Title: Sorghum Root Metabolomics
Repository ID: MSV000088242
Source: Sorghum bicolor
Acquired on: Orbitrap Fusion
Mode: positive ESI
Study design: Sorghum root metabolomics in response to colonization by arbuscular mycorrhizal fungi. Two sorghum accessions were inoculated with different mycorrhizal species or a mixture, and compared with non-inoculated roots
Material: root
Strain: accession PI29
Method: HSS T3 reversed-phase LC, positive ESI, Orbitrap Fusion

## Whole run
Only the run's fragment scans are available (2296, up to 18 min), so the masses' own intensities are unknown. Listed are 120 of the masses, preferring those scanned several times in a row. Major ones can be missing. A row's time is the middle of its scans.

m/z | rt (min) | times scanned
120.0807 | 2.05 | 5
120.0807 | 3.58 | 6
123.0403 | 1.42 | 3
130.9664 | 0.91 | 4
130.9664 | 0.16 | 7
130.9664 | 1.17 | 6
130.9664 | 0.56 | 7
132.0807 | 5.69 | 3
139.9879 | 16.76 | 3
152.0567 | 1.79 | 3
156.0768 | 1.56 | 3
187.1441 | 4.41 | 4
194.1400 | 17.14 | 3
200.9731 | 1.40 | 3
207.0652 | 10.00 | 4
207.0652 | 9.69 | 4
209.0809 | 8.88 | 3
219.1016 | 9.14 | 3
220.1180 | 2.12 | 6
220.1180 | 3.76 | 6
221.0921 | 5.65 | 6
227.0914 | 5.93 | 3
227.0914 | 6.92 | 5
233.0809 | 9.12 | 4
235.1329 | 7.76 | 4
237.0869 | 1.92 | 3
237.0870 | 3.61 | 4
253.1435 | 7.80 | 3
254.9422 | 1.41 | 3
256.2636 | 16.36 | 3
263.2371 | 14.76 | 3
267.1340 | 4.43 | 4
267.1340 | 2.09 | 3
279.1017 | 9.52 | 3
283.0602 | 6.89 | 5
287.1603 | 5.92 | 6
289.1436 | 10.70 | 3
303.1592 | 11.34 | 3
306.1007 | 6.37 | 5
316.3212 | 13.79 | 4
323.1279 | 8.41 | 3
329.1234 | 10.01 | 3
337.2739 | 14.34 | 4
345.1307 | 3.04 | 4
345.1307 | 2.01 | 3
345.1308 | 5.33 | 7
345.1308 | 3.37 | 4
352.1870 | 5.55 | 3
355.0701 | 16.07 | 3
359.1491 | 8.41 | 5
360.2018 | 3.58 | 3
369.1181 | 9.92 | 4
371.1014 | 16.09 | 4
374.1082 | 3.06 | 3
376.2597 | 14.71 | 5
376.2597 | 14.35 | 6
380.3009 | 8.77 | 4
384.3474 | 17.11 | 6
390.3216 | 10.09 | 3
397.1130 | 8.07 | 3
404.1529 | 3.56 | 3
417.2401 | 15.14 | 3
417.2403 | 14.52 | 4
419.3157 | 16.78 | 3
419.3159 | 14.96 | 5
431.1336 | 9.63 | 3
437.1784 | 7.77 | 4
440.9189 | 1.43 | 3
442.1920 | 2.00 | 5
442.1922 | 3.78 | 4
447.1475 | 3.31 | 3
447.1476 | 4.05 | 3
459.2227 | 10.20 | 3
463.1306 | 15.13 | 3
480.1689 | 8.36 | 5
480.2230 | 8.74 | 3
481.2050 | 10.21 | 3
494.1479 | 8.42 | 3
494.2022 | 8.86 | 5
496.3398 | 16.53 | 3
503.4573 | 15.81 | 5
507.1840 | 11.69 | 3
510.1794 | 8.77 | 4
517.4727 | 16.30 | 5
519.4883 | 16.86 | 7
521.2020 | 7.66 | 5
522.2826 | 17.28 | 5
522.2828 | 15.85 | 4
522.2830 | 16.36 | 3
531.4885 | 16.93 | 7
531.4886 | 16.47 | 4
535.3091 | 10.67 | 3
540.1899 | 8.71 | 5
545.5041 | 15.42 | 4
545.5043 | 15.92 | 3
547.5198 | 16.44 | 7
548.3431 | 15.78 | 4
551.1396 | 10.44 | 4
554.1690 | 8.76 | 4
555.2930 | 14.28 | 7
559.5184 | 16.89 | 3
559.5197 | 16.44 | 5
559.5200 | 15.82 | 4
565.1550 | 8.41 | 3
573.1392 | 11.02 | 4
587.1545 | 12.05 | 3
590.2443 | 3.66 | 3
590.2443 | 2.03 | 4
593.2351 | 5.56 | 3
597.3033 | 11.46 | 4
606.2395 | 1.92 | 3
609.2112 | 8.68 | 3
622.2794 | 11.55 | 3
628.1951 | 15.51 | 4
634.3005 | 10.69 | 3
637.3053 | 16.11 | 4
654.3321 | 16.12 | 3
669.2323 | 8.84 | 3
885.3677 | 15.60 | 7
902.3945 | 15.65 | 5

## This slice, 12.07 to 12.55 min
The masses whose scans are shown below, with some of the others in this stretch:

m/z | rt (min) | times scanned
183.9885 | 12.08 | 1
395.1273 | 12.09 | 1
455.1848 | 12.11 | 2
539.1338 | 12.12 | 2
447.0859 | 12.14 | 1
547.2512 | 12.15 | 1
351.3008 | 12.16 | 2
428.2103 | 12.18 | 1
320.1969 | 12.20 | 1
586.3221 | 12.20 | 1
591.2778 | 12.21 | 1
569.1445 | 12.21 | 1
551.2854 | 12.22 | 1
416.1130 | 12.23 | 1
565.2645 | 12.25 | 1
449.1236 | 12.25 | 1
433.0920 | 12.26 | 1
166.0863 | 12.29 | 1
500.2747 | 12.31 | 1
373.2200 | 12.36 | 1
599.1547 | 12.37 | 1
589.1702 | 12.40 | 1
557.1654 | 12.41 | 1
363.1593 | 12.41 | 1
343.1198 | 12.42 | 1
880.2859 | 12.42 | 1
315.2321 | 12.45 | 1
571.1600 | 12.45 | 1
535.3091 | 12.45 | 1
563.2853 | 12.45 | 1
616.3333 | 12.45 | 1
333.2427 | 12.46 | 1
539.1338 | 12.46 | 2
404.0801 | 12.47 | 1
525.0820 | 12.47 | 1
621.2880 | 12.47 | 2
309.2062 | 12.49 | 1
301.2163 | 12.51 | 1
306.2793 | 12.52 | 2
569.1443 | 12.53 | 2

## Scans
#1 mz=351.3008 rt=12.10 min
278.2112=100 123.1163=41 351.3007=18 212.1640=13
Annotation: Likely formula C21H38N2O2 ([M+H]+, ion C21H39N2O2+). Confidence 0.94.
Structure candidates for C21H38N2O2 [M+H]+, most likely first: CCCCCCCCC1CC(=O)N(C2CC(C)(C)NC(C)(C)C2)C1=O (0.23); CCC1C(=O)N(C2CC(C)(C)NC(C)(C)C2)C(=O)C1C(C)(CC)CC (0.05); CCC(C)(C)CC1C(=O)N(C2CC(C)(C)NC(C)(C)C2)C(=O)C1(C)C (0.04); none of these (0.68)
Peaks: m/z 123.1163 C9H15+; m/z 212.1640 C12H22NO2+; m/z 278.2112 C17H28NO2+; m/z 351.3007 precursor

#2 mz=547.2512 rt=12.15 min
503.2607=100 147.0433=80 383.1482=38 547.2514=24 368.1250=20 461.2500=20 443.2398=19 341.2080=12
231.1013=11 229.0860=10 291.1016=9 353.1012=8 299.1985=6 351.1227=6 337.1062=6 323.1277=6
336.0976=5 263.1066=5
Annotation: Likely formula C27H40O10 ([M+Na]+, ion C27H40NaO10+). Confidence 0.87.
Peaks: m/z 147.0433 C9H7O2+; m/z 229.0860 C14H13O3+; m/z 231.1013 C14H15O3+; m/z 263.1066 C18H15O2+; m/z 341.2080 C20H30NaO3+; m/z 443.2398 C24H36NaO6+; m/z 461.2500 C24H38NaO7+; m/z 503.2607 C26H40NaO8+; m/z 547.2514 precursor

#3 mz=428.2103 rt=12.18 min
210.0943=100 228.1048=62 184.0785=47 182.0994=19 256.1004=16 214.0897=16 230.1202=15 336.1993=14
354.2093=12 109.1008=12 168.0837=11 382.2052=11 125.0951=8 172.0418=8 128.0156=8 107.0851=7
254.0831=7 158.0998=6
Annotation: Tentative composition C21H34NO6S+. Confidence 0.74.
Peaks: m/z 107.0851 C8H11+; m/z 109.1008 C8H13+; m/z 125.0951 C8H13O+; m/z 128.0156 C5H6NOS+; m/z 158.0998 C8H16NS+; m/z 168.0837 C9H14NS+; m/z 172.0418 C7H10NO2S+; m/z 182.0994 C10H16NS+; m/z 184.0785 C9H14NOS+; m/z 210.0943 C11H16NOS+; m/z 214.0897 C10H16NO2S+; m/z 228.1048 C11H18NO2S+; m/z 230.1202 C11H20NO2S+; m/z 254.0831 C12H16NO3S+; m/z 354.2093 C19H32NO3S+

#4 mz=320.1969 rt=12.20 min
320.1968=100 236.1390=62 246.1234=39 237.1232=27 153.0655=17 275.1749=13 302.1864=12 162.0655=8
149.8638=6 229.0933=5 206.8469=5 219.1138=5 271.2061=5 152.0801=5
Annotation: Likely formula C17H25N3O3 ([M+H]+, ion C17H26N3O3+). Confidence 0.87.
Peaks: m/z 153.0655 C7H9N2O2+; m/z 162.0655 C8H8N3O+; m/z 236.1390 C12H18N3O2+; m/z 237.1232 C12H17N2O3+; m/z 246.1234 C13H16N3O2+; m/z 275.1749 C16H23N2O2+; m/z 320.1968 precursor

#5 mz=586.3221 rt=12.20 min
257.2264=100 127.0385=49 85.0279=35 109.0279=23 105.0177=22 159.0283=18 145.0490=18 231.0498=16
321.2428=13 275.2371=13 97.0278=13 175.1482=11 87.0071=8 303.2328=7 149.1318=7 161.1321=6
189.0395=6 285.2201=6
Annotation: Likely formula C29H44O11 ([M+NH4]+, ion C29H48NO11+). Confidence 0.97.
Peaks: m/z 85.0279 C4H5O2+; m/z 87.0071 C3H3O3+; m/z 97.0278 C5H5O2+; m/z 105.0177 C3H5O4+; m/z 109.0279 C6H5O2+; m/z 127.0385 C6H7O3+; m/z 145.0490 C6H9O4+; m/z 149.1318 C11H17+; m/z 159.0283 C6H7O5+; m/z 161.1321 C12H17+; m/z 175.1482 C13H19+; m/z 189.0395 C7H9O6+; m/z 231.0498 C9H11O7+; m/z 257.2264 C19H29+; m/z 285.2201 C20H29O+

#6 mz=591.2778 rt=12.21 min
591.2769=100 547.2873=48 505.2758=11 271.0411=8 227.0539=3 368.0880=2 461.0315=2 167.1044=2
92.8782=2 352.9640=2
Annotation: Elutes with scan 5, and the two masses fit one molecule, C29H44O11, as [M+NH4]+ there and [M+Na]+ here. That would make the ion C29H44NaO11+.
Peaks: m/z 167.1044 C8H16NaO2+; m/z 227.0539 C10H11O6+; m/z 271.0411 C9H12NaO8+; m/z 505.2758 C26H42NaO8+; m/z 547.2873 C28H44NaO9+; m/z 591.2769 precursor

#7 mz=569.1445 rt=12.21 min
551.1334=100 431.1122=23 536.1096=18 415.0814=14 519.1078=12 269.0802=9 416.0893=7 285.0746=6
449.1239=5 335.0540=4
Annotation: Likely formula C32H24O10 ([M+H]+, ion C32H25O10+). Confidence 0.83.
Peaks: m/z 269.0802 C16H13O4+; m/z 285.0746 C16H13O5+; m/z 335.0540 C19H11O6+; m/z 431.1122 C25H19O7+; m/z 536.1096 C31H20O9+•; m/z 551.1334 C32H23O9+

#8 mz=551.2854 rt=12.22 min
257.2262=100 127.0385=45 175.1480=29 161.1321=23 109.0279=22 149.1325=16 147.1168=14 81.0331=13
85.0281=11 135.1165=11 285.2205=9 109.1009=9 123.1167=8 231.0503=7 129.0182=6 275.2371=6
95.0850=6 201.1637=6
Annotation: Appears at about the same time as scan 5, and together they fit one molecule, C29H44O11, as [M+NH4]+ there and [M+H-H2O]+ here. From this scan alone: Tentatively C=C1CC23CCC4C(C)(C(=O)OC5OC(COC(=O)CC(=O)O)C(O)C(O)C5O)CCCC4(C)C2CCC1C3 or a related isomer (C29H42O10, [M+H]+). Confidence 0.50.
Structure candidates for C29H42O10 [M+H]+, most likely first: C=C1CC23CCC4C(C)(C(=O)OC5OC(COC(=O)CC(=O)O)C(O)C(O)C5O)CCCC4(C)C2CCC1C3 (0.28); C=C1CC23CCC4C(C)(C(=O)OC5OC(CO)C(O)C(O)C5OC(=O)CC(=O)O)CCCC4(C)C2CCC1C3 (0.04); none of these (0.68)
Peaks: m/z 81.0331 C5H5O+; m/z 85.0281 C4H5O2+; m/z 95.0850 C7H11+; m/z 109.0279 C6H5O2+; m/z 109.1009 C8H13+; m/z 123.1167 C9H15+; m/z 127.0385 C6H7O3+; m/z 129.0182 C5H5O4+; m/z 135.1165 C10H15+; m/z 147.1168 C11H15+; m/z 149.1325 C11H17+; m/z 161.1321 C12H17+; m/z 175.1480 C13H19+; m/z 201.1637 C15H21+; m/z 257.2262 C19H29+; m/z 285.2205 C20H29O+

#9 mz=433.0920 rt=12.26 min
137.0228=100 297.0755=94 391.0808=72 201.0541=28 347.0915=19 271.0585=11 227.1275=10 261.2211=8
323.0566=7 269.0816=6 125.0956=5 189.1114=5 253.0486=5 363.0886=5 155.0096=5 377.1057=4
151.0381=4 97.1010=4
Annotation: Likely formula C24H16O8 ([M+H]+, ion C24H17O8+). Confidence 0.84.
Peaks: m/z 137.0228 C7H5O3+; m/z 151.0381 C8H7O3+; m/z 201.0541 C12H9O3+; m/z 253.0486 C15H9O4+; m/z 271.0585 C15H11O5+; m/z 297.0755 C17H13O5+; m/z 391.0808 C22H15O7+

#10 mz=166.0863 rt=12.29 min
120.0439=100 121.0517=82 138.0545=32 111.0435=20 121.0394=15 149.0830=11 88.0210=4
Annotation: Tentatively (NE)-N-[(4-ethoxyphenyl)methylidene]hydroxylamine, CCOc1ccc(C=NO)cc1 (C9H11NO2, [M+H]+). Confidence 0.68.
Structure candidates for C9H11NO2 [M+H]+, most likely first: (NE)-N-[(4-ethoxyphenyl)methylidene]hydroxylamine, CCOc1ccc(C=NO)cc1 (0.68); 4-(1-oxidoazetidin-1-ium-1-yl)phenol, [O-][N+]1(c2ccc(O)cc2)CCC1 (0.05); none of these (0.27)
Peaks: m/z 111.0435 C6H7O2+; m/z 120.0439 C7H6NO+; m/z 121.0517 C7H7NO+•; m/z 138.0545 C7H8NO2+; m/z 149.0830 C9H11NO+•

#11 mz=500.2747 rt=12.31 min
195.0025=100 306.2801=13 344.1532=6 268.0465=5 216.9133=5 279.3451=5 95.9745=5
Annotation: Tentative composition C23H44NNaO7P+. Confidence 0.63.
Structure candidates for C23H44NO7P [M+Na]+, most likely first: GP-NAE 18:2, CCCCCC=CCC=CCCCCCCCC(=O)NCCOP(=O)(O)OCC(O)CO (0.29); none of these (0.71)
Peaks: m/z 195.0025 C3H9NaO6P+

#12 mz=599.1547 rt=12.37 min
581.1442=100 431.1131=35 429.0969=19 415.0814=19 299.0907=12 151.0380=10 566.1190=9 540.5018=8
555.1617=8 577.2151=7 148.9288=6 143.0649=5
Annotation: Likely formula C33H26O11 ([M+H]+, ion C33H27O11+).

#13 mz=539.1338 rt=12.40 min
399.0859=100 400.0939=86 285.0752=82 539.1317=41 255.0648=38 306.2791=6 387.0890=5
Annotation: Formula candidates: C31H23O9+, score 0.82. If right, neutral C31H22O9, [M+H]+. Assuming C31H23O9+: fragment formulas: 399.0859 C24H15O6+, 285.0752 C16H13O5+, 255.0648 C15H11O4+. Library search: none.

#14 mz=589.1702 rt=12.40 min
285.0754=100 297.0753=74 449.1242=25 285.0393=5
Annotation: Tentative composition C32H29O11+. Another ion of the same compound would help confirm this. Confidence 0.77.
Peaks: m/z 285.0393 C15H9O6+; m/z 285.0754 C16H13O5+; m/z 297.0753 C17H13O5+

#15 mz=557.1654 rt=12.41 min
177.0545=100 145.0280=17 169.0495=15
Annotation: Ion formula C28H29O12+; adduct and structure open. Confidence 0.91.
Peaks: m/z 145.0280 C9H5O2+; m/z 169.0495 C8H9O4+; m/z 177.0545 C10H9O3+

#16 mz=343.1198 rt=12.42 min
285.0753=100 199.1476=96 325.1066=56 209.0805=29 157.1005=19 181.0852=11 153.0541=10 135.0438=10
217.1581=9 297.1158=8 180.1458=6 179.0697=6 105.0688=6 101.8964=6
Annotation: Low-mass fragments fit 157.1005 C12H13+, 153.0541 C8H9O3+. Formula: undetermined. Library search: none.

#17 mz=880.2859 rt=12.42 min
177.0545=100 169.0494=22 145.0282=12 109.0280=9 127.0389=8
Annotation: Tentatively COc1cc(C=CC(=O)OCC2OC(COC(C)=O)(OC3OC(COC(C)=O)C(O)C(OC(C)=O)C3OC(C)=O)C(OC(=O)C=Cc3ccc(O)c(OC)c3)C2O)ccc1O or a related isomer (C40H46O21, [M+NH4]+). Confidence 0.53.
Peaks: m/z 109.0280 C6H5O2+; m/z 127.0389 C6H7O3+; m/z 145.0282 C9H5O2+; m/z 169.0494 C8H9O4+; m/z 177.0545 C10H9O3+

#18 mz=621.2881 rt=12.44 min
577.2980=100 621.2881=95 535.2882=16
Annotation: Likely formula C30H46O12 ([M+Na]+, ion C30H46NaO12+). Confidence 0.95.
Peaks: m/z 535.2882 C29H43O9+; m/z 577.2980 C29H46NaO10+; m/z 621.2881 precursor

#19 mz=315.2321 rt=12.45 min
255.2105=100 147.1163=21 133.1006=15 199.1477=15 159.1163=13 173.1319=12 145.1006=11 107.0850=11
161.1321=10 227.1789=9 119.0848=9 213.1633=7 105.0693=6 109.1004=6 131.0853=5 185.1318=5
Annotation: Ion formula C21H31O2+; adduct and structure open. Confidence 1.00.
Peaks: m/z 105.0693 C8H9+; m/z 107.0850 C8H11+; m/z 109.1004 C8H13+; m/z 119.0848 C9H11+; m/z 131.0853 C10H11+; m/z 133.1006 C10H13+; m/z 145.1006 C11H13+; m/z 147.1163 C11H15+; m/z 159.1163 C12H15+; m/z 161.1321 C12H17+; m/z 173.1319 C13H17+; m/z 185.1318 C14H17+; m/z 199.1477 C15H19+; m/z 213.1633 C16H21+; m/z 227.1789 C17H23+; m/z 255.2105 C19H27+

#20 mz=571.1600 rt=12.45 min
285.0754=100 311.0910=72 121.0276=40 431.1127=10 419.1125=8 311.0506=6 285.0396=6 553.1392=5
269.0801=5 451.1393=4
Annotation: Likely formula C32H26O10 ([M+H]+, ion C32H27O10+). Confidence 0.72.
Peaks: m/z 121.0276 C7H5O2+; m/z 269.0801 C16H13O4+; m/z 285.0754 C16H13O5+; m/z 311.0910 C18H15O5+

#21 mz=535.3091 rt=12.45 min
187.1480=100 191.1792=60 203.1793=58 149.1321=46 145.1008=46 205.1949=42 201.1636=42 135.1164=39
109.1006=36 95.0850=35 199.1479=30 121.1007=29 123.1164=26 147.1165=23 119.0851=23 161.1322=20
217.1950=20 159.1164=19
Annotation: Low-mass fragments fit 161.1322 C12H17+, 159.1164 C12H15+, 149.1321 C11H17+, 147.1165 C11H15+, 145.1008 C11H13+, 135.1164 C10H15+, 123.1164 C9H15+, 121.1007 C9H13+, 119.0851 C9H11+, 109.1006 C8H13+, 95.0850 C7H11+. Formula: undetermined. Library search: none.

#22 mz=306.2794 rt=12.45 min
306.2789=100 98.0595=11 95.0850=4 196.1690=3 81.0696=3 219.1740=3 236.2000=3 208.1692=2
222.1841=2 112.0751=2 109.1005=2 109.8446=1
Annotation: Likely formula C20H35NO ([M+H]+, ion C20H36NO+). Confidence 0.96.
Peaks: m/z 81.0696 C6H9+; m/z 95.0850 C7H11+; m/z 98.0595 C5H8NO+; m/z 109.1005 C8H13+; m/z 112.0751 C6H10NO+; m/z 196.1690 C12H22NO+; m/z 208.1692 C13H22NO+; m/z 219.1740 C15H23O+; m/z 222.1841 C14H24NO+; m/z 236.2000 C15H26NO+; m/z 306.2789 precursor

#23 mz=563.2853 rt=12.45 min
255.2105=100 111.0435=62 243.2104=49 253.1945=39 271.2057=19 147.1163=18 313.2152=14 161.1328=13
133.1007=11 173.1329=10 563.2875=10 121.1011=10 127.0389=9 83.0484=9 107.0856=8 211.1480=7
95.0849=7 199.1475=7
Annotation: Tentative composition C30H43O10+. Confidence 0.65.
Peaks: m/z 83.0484 C5H7O+; m/z 95.0849 C7H11+; m/z 107.0856 C8H11+; m/z 111.0435 C6H7O2+; m/z 121.1011 C9H13+; m/z 127.0389 C6H7O3+; m/z 133.1007 C10H13+; m/z 147.1163 C11H15+; m/z 161.1328 C12H17+; m/z 199.1475 C15H19+; m/z 211.1480 C16H19+; m/z 243.2104 C18H27+; m/z 253.1945 C19H25+; m/z 255.2105 C19H27+; m/z 313.2152 C21H29O2+; m/z 563.2875 precursor

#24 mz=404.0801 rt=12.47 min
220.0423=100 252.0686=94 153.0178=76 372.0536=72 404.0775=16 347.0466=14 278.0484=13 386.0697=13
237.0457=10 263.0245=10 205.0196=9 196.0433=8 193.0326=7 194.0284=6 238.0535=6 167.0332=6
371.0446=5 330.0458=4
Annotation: Likely formula C19H17NO7S ([M+H]+, ion C19H18NO7S+). Confidence 0.86.
Peaks: m/z 153.0178 C7H5O4+; m/z 167.0332 C8H7O4+; m/z 194.0284 C5H8NO7+; m/z 220.0423 C11H10NO2S+; m/z 252.0686 C12H14NO3S+; m/z 404.0775 precursor

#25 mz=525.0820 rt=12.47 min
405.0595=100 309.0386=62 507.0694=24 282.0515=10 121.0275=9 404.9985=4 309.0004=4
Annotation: Likely formula C29H16O10 ([M+H]+, ion C29H17O10+). Confidence 0.93.
Structure candidates for C29H16O10 [M+H]+, most likely first: Cc1cc(O)c2c(c1)C(=O)c1c(c(O)cc(O)c1-c1c(O)cc(O)c3c1C(=O)c1cccc(O)c1C3=O)C2=O (in silico) (0.10); Cc1cc(O)c2c(c1)C(=O)c1cc(O)c(-c3c(O)cc4c(c3O)C(=O)c3c(O)cccc3C4=O)c(O)c1C2=O (in silico) (0.08); none of these (0.82)
Peaks: m/z 121.0275 C7H5O2+; m/z 282.0515 C16H10O5+•; m/z 309.0386 C17H9O6+; m/z 405.0595 C22H13O8+; m/z 507.0694 C29H15O9+

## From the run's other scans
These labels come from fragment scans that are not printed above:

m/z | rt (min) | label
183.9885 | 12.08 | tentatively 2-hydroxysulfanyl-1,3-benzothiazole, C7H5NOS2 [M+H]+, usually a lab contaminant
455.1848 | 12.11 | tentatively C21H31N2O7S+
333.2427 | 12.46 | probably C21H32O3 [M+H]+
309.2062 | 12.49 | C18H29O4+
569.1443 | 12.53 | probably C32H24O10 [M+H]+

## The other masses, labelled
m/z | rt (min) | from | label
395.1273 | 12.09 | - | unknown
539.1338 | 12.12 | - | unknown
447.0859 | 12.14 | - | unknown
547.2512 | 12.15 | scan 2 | probably C27H40O10 [M+Na]+
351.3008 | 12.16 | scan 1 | probably C21H38N2O2 [M+H]+
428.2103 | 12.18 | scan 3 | tentatively C21H34NO6S+
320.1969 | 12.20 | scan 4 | probably C17H25N3O3 [M+H]+
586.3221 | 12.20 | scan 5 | probably C29H44O11 [M+NH4]+
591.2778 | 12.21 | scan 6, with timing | probably [M+Na]+ of the molecule that gives 586.3221 (C29H44O11)
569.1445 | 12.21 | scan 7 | probably C32H24O10 [M+H]+
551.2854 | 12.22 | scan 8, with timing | tentatively C=C1CC23CCC4C(C)(C(=O)OC5OC(COC(=O)CC(=O)O)C(O)C(O)C5O)CCCC4(C)C2CCC1C3 or an isomer, C29H42O10 [M+H]+, though it may just be [M+H-H2O]+ of the molecule that gives 586.3221 (C29H44O11)
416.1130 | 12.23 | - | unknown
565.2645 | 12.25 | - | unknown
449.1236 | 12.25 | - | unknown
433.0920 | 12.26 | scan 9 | probably C24H16O8 [M+H]+
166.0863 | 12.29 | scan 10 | tentatively (NE)-N-[(4-ethoxyphenyl)methylidene]hydroxylamine, C9H11NO2 [M+H]+
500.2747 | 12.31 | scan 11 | tentatively C23H44NNaO7P+
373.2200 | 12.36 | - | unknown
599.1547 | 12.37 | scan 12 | probably C33H26O11 [M+H]+
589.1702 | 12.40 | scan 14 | tentatively C32H29O11+
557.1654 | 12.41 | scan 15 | C28H29O12+
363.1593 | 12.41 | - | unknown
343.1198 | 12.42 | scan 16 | unknown
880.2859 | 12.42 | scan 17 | tentatively COc1cc(C=CC(=O)OCC2OC(COC(C)=O)(OC3OC(COC(C)=O)C(O)C(OC(C)=O)C3OC(C)=O)C(OC(=O)C=Cc3ccc(O)c(OC)c3)C2O)ccc1O or an isomer, C40H46O21 [M+NH4]+
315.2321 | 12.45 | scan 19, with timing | probably [M+H-H2O]+ of the molecule that gives 333.2427 (C21H32O3)
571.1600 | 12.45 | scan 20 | probably C32H26O10 [M+H]+
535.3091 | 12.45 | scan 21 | unknown
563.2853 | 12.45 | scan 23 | tentatively C30H43O10+
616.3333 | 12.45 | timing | probably [M+NH4]+ of the molecule that gives 621.2880 (C30H46O12)
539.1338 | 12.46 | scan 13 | unknown
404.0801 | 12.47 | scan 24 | probably C19H17NO7S [M+H]+
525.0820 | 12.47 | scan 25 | probably C29H16O10 [M+H]+
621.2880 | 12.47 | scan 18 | probably C30H46O12 [M+Na]+
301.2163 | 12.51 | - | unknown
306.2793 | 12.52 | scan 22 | probably C20H35NO [M+H]+

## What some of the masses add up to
- At 12.20 min, 2 masses probably come from one molecule, C29H44O11: 586.3221 [M+NH4]+ and 591.2778 [M+Na]+.
- At 12.46 min, 2 masses probably come from one molecule, C21H32O3: 333.2427 [M+H]+ and 315.2321 [M+H-H2O]+.
- At 12.47 min, 2 masses probably come from one molecule, C30H46O12: 621.2880 [M+Na]+ and 616.3333 [M+NH4]+.